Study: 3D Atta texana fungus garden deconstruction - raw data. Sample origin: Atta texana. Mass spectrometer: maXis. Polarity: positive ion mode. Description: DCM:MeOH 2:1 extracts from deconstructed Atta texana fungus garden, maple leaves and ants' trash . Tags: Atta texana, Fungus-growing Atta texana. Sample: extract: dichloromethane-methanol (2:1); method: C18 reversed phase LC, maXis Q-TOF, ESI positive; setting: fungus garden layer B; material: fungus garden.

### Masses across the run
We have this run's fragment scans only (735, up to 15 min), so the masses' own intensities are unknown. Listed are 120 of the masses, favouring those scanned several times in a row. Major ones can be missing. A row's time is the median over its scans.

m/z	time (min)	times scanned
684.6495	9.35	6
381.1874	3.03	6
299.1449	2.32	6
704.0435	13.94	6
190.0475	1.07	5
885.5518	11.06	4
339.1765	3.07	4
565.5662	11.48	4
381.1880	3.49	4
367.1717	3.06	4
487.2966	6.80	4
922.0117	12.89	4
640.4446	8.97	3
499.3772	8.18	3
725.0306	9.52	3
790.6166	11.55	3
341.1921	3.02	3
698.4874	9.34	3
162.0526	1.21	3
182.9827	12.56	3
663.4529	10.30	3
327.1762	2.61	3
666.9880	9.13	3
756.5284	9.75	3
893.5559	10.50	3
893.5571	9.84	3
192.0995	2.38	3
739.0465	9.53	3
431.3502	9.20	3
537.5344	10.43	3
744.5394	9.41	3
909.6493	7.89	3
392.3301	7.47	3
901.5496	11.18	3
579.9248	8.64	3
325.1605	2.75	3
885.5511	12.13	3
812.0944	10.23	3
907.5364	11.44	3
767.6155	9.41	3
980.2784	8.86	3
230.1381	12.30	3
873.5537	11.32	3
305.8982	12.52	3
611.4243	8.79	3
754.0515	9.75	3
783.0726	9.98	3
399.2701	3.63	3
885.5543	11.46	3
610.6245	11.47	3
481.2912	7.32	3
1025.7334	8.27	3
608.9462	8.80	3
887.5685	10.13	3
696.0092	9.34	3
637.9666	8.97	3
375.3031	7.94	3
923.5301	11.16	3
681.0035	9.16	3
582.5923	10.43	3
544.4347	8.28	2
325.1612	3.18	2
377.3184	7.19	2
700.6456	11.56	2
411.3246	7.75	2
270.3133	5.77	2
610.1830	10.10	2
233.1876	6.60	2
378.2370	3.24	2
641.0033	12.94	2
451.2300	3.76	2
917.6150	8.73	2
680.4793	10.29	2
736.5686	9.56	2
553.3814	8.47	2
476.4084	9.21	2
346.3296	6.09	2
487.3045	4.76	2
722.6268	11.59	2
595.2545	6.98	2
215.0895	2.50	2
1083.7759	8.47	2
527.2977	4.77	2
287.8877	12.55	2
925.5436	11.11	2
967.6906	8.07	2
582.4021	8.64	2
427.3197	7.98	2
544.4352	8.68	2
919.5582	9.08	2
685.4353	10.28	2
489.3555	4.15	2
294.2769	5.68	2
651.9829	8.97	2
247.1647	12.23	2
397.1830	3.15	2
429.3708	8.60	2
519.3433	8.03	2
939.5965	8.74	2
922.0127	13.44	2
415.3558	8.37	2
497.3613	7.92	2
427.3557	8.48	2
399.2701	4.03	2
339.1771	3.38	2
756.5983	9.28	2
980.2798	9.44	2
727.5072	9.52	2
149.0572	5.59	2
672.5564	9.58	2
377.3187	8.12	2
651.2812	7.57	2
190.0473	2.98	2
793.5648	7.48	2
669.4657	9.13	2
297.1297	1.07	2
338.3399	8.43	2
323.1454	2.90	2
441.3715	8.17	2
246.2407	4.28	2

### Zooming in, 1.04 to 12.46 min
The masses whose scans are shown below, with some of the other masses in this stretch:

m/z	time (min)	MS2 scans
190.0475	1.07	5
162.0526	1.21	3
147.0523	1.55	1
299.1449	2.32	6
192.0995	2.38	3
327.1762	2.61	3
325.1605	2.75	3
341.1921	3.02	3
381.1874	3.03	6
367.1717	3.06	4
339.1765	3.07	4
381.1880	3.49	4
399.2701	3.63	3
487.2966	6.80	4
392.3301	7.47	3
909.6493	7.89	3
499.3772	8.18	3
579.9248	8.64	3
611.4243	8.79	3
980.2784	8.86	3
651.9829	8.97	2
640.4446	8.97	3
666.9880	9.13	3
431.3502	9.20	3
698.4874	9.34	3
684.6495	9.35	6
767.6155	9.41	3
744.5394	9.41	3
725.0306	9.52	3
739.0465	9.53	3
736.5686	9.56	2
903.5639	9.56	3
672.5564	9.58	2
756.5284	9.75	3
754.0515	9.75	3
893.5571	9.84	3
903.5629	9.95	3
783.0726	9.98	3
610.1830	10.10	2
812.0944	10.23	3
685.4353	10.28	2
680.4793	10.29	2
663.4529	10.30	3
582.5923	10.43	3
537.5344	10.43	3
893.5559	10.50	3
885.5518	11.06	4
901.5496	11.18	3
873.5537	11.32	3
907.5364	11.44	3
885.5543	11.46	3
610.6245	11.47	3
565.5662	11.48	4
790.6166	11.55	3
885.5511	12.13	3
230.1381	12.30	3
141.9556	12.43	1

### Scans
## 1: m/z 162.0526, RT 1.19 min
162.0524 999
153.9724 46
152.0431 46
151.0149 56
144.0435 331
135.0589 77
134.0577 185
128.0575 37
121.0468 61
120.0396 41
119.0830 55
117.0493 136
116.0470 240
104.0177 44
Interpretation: Composition C7H9NNaO2+; not identified further. A better scan would help confirm this.

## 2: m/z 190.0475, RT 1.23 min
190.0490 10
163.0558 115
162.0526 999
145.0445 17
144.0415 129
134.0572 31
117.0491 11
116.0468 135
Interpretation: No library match. Formula candidates: C8H9NNaO3+, score 0.13. Neutral losses: CO to 162.0526, CH2O2 to 144.0415, C2H2O3 to 116.0468.

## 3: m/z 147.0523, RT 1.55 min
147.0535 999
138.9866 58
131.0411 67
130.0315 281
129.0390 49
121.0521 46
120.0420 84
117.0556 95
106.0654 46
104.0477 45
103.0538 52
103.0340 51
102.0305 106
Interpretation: Best ion formula, uncertain: C6H8N2NaO+. A better scan would help confirm this.

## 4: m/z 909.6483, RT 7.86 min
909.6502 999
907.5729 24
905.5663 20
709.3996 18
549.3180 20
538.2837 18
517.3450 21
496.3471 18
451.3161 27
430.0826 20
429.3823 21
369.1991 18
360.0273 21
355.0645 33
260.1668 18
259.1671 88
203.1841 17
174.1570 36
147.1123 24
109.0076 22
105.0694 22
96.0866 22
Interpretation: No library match. No confident formula. Low-mass fragments fit 147.1123 C6H15N2O2+, 105.0694 C8H9+.

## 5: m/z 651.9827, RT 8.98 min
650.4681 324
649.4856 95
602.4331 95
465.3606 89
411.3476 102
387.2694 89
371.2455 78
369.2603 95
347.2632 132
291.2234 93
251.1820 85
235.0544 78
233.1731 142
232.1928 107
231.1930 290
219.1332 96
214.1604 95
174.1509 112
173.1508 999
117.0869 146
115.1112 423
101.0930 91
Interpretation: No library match. No confident formula.

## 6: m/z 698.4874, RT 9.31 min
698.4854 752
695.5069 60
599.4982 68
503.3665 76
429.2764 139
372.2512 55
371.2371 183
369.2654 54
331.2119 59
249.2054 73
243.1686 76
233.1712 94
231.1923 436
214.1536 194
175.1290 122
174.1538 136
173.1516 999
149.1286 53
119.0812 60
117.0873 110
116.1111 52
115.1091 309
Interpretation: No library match. No confident formula. Low-mass fragments fit 149.1286 C6H17N2O2+, 119.0812 C4H11N2O2+.

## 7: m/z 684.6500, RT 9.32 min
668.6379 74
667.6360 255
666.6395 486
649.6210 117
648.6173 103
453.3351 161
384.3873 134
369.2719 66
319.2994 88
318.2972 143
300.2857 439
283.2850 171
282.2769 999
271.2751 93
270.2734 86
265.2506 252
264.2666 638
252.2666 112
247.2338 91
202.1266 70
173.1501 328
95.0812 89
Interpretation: Composition C42H86NO5+; not identified further. A better scan would help confirm this.

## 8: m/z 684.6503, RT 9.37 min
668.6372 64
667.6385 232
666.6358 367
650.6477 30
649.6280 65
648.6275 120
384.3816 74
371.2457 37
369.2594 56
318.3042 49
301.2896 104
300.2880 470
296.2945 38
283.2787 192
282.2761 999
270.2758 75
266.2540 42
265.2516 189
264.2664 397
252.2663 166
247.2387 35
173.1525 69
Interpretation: Composition C42H86NO5+; not identified further. A better scan would help confirm this.

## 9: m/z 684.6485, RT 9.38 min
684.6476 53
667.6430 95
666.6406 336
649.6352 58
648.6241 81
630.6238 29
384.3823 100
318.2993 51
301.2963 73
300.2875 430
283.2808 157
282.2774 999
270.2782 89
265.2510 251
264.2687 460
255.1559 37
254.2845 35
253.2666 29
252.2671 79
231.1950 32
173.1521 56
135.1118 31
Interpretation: Composition C42H86NO5+; not identified further.

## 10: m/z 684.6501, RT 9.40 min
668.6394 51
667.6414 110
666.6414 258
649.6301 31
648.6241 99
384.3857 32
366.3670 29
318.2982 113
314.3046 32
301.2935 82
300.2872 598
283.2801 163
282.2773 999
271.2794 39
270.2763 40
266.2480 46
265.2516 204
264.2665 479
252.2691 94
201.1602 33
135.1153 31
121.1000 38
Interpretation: Composition C42H86NO5+; not identified further. A better scan would help confirm this.

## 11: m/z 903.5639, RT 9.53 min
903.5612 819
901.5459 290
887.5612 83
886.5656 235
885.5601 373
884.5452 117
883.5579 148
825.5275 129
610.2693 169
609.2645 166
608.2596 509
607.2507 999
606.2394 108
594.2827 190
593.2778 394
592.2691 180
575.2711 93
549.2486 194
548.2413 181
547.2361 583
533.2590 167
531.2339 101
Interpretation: Best ion formula, uncertain: C55H75N4O7+. A better scan would help confirm this.

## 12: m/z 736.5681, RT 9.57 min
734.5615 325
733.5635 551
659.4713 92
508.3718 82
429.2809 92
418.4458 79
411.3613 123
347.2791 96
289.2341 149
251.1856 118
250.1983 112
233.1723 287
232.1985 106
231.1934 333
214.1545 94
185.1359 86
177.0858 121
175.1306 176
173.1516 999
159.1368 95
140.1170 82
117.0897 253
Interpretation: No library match. No confident formula.

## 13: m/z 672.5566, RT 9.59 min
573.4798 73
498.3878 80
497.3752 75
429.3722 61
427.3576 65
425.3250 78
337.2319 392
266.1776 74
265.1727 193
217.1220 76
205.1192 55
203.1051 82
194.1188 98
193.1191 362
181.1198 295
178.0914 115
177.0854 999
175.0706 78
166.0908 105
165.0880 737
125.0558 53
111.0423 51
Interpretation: Best ion formula, uncertain: C42H74NO5+. A better scan would help confirm this. Some main peaks are unassigned, so the spectrum may be mixed.

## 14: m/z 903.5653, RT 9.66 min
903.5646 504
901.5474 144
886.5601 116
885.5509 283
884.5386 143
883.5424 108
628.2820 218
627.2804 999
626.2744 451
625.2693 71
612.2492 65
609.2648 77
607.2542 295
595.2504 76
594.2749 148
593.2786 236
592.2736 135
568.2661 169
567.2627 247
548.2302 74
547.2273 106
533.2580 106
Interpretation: Best ion formula, uncertain: C55H75N4O7+. A better scan would help confirm this.
Fragment ions: 533.2580 C35H35NO4+•; 567.2627 C33H35N4O5+; 568.2661 C35H38NO6+; 593.2786 C37H39NO6+•; 594.2749 C36H38N2O6+•; 607.2542 C35H35N4O6+; 626.2744 C35H38N4O7+•; 627.2804 C35H39N4O7+; 885.5509 C55H73N4O6+ (loss of H2O); 886.5601 C55H74N4O6+•; 903.5646 C55H75N4O7+ (precursor)

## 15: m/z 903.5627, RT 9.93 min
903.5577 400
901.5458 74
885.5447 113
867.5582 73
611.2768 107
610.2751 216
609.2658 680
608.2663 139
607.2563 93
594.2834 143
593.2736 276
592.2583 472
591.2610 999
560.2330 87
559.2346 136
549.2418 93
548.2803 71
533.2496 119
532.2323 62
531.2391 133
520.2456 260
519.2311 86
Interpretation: Likely formula C55H74N4O7 ([M+H]+, ion C55H75N4O7+).
Fragment ions: 532.2323 C31H34NO7+; 533.2496 C30H35N3O6+•; 548.2803 C36H38NO4+; 559.2346 C34H31N4O4+; 591.2610 C35H35N4O5+; 592.2583 C36H36N2O6+•; 593.2736 C35H37N4O5+; 594.2834 C37H40NO6+; 607.2563 C35H35N4O6+; 608.2663 C37H38NO7+; 610.2751 C35H38N4O6+•; 903.5577 C55H75N4O7+ (precursor)

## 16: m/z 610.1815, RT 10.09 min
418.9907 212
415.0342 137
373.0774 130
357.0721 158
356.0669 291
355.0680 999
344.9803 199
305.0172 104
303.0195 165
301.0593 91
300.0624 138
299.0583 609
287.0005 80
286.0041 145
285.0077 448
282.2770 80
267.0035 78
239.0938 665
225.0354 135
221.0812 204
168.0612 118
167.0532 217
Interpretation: Likely siloxane background ion. A better scan would help confirm this.

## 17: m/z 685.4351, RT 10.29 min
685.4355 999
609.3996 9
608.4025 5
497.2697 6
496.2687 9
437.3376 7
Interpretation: Best ion formula, uncertain: C42H63NaO4P+. This ion alone may not settle the call.

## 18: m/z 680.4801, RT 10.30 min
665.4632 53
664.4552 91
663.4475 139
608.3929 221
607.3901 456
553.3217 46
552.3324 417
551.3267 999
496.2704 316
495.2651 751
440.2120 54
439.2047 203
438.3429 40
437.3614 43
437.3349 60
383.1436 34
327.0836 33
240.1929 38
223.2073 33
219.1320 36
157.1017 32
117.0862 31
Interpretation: [M+NH4]+ of C42H63O4P, probably Tris(2,4-di-tert-butylphenyl)phosphate, CC(C)(C)c1ccc(OP(=O)(Oc2ccc(C(C)(C)C)cc2C(C)(C)C)Oc2ccc(C(C)(C)C)cc2C(C)(C)C)c(C(C)(C)C)c1.
Fragment ions: 439.2047 C26H32O4P+; 495.2651 C30H40O4P+; 551.3267 C34H48O4P+; 607.3901 C38H56O4P+ (loss of C4H11N)
Candidates for C42H63O4P [M+NH4]+, with the chance of each: Tris(2,4-di-tert-butylphenyl)phosphate, CC(C)(C)c1ccc(OP(=O)(Oc2ccc(C(C)(C)C)cc2C(C)(C)C)Oc2ccc(C(C)(C)C)cc2C(C)(C)C)c(C(C)(C)C)c1: 0.79; not listed: 0.21

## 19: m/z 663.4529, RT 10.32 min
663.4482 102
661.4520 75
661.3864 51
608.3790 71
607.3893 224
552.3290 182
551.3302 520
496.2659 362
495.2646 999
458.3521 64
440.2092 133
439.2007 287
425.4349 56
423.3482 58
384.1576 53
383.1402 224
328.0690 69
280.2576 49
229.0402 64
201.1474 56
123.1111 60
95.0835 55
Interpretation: Elutes with scan 18, and together they fit one molecule, C42H63O4P, as [M+NH4]+ there and [M+H]+ here. [M+H]+ of C42H63O4P, probably Tris(2,4-di-tert-butylphenyl)phosphate, CC(C)(C)c1ccc(OP(=O)(Oc2ccc(C(C)(C)C)cc2C(C)(C)C)Oc2ccc(C(C)(C)C)cc2C(C)(C)C)c(C(C)(C)C)c1.
Fragment ions: 383.1402 C22H24O4P+; 439.2007 C26H32O4P+; 440.2092 C26H33O4P+•; 495.2646 C30H40O4P+; 551.3302 C34H48O4P+; 607.3893 C38H56O4P+ (loss of C4H8); 663.4482 C42H64O4P+ (precursor)
Candidates for C42H63O4P [M+H]+, with the chance of each: Tris(2,4-di-tert-butylphenyl)phosphate, CC(C)(C)c1ccc(OP(=O)(Oc2ccc(C(C)(C)C)cc2C(C)(C)C)Oc2ccc(C(C)(C)C)cc2C(C)(C)C)c(C(C)(C)C)c1: 0.81; not listed: 0.19

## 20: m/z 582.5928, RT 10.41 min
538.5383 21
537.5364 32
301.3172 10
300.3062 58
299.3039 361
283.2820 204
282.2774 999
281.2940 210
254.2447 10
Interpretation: Likely formula C36H72N2O2 ([M+NH4]+, ion C36H76N3O2+).
Fragment ions: 281.2940 C18H37N2+; 282.2774 C18H36NO+; 299.3039 C18H39N2O+
Candidates for C36H72N2O2 [M+NH4]+, with the chance of each: N-[2-(hexadecanoylamino)ethyl]octadecanamide, CCCCCCCCCCCCCCCCCC(=O)NCCNC(=O)CCCCCCCCCCCCCCC: 0.48; not listed: 0.52

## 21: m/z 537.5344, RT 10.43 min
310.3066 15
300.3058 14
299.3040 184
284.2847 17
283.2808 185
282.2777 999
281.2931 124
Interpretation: [M+H]+ of C34H68N2O2; a weak lead is N-[2-(hexadecanoylamino)ethyl]hexadecanamide, CCCCCCCCCCCCCCCC(=O)NCCNC(=O)CCCCCCCCCCCCCCC or something close to it.
Fragment ions: 282.2777 C18H36NO+; 299.3040 C18H39N2O+

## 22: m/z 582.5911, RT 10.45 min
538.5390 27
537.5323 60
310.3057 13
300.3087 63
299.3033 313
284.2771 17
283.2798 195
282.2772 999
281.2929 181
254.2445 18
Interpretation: Best ion formula, uncertain: C36H76N3O2+. A better scan would help confirm this.

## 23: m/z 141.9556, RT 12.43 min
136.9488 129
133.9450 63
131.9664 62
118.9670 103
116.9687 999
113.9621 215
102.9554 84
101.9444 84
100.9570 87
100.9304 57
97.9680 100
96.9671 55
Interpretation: Likely inorganic or metal-containing ion.

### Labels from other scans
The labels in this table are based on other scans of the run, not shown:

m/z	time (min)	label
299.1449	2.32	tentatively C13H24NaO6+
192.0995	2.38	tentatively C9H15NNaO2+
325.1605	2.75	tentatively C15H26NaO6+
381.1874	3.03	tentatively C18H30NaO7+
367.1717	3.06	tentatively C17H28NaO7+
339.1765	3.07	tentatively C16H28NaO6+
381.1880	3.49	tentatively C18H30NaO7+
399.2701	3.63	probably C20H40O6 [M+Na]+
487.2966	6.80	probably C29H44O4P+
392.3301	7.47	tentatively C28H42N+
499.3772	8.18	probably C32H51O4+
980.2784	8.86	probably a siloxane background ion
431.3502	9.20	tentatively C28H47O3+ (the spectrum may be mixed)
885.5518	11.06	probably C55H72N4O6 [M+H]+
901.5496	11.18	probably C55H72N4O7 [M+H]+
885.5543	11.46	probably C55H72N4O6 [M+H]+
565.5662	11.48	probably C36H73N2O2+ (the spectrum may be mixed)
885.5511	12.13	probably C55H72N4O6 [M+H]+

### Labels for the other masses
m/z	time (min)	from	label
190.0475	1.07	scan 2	unknown
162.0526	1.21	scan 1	probably C7H9NNaO2+
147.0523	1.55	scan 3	tentatively C6H8N2NaO+
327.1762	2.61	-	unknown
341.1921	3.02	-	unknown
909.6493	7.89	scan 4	unknown
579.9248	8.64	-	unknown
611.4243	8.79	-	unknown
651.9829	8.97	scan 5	unknown
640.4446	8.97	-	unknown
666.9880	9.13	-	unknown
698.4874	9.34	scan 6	unknown
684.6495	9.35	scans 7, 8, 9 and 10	probably C42H86NO5+
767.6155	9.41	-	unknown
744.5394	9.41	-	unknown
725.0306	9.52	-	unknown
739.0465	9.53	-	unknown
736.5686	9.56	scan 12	unknown
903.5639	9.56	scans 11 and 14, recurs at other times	tentatively C55H75N4O7+ (perhaps background, or a peak's tail)
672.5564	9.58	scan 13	tentatively C42H74NO5+ (the spectrum may be mixed)
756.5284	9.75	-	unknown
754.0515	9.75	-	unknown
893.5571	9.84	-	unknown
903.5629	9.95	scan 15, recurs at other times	probably C55H74N4O7 [M+H]+ (perhaps background, or a peak's tail)
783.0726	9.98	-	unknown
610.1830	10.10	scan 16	probably a siloxane background ion
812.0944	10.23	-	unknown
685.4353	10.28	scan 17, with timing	probably [M+Na]+ of the molecule that gives 663.4529 (likely Tris(2,4-di-tert-butylphenyl)phosphate), usually a lab contaminant
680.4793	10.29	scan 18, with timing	probably [M+NH4]+ of the molecule that gives 663.4529 (likely Tris(2,4-di-tert-butylphenyl)phosphate), usually a lab contaminant
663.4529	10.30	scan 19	likely Tris(2,4-di-tert-butylphenyl)phosphate, C42H63O4P [M+H]+, usually a lab contaminant
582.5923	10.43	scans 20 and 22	probably C36H72N2O2 [M+NH4]+
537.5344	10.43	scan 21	tentatively N-[2-(hexadecanoylamino)ethyl]hexadecanamide or an isomer, C34H68N2O2 [M+H]+, usually a lab contaminant
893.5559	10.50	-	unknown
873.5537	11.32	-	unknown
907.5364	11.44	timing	probably [M+Na]+ of the molecule that gives 885.5543 (C55H72N4O6)
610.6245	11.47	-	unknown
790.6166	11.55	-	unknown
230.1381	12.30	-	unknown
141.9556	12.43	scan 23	probably an inorganic or metal-containing ion

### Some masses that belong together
- At 10.30 min, 3 masses probably come from one molecule, likely Tris(2,4-di-tert-butylphenyl)phosphate (C42H63O4P), usually a lab contaminant: 663.4529 [M+H]+, 685.4353 [M+Na]+ and 680.4793 [M+NH4]+.
- At 11.46 min, 2 masses probably come from one molecule, C55H72N4O6: 885.5543 [M+H]+ and 907.5364 [M+Na]+.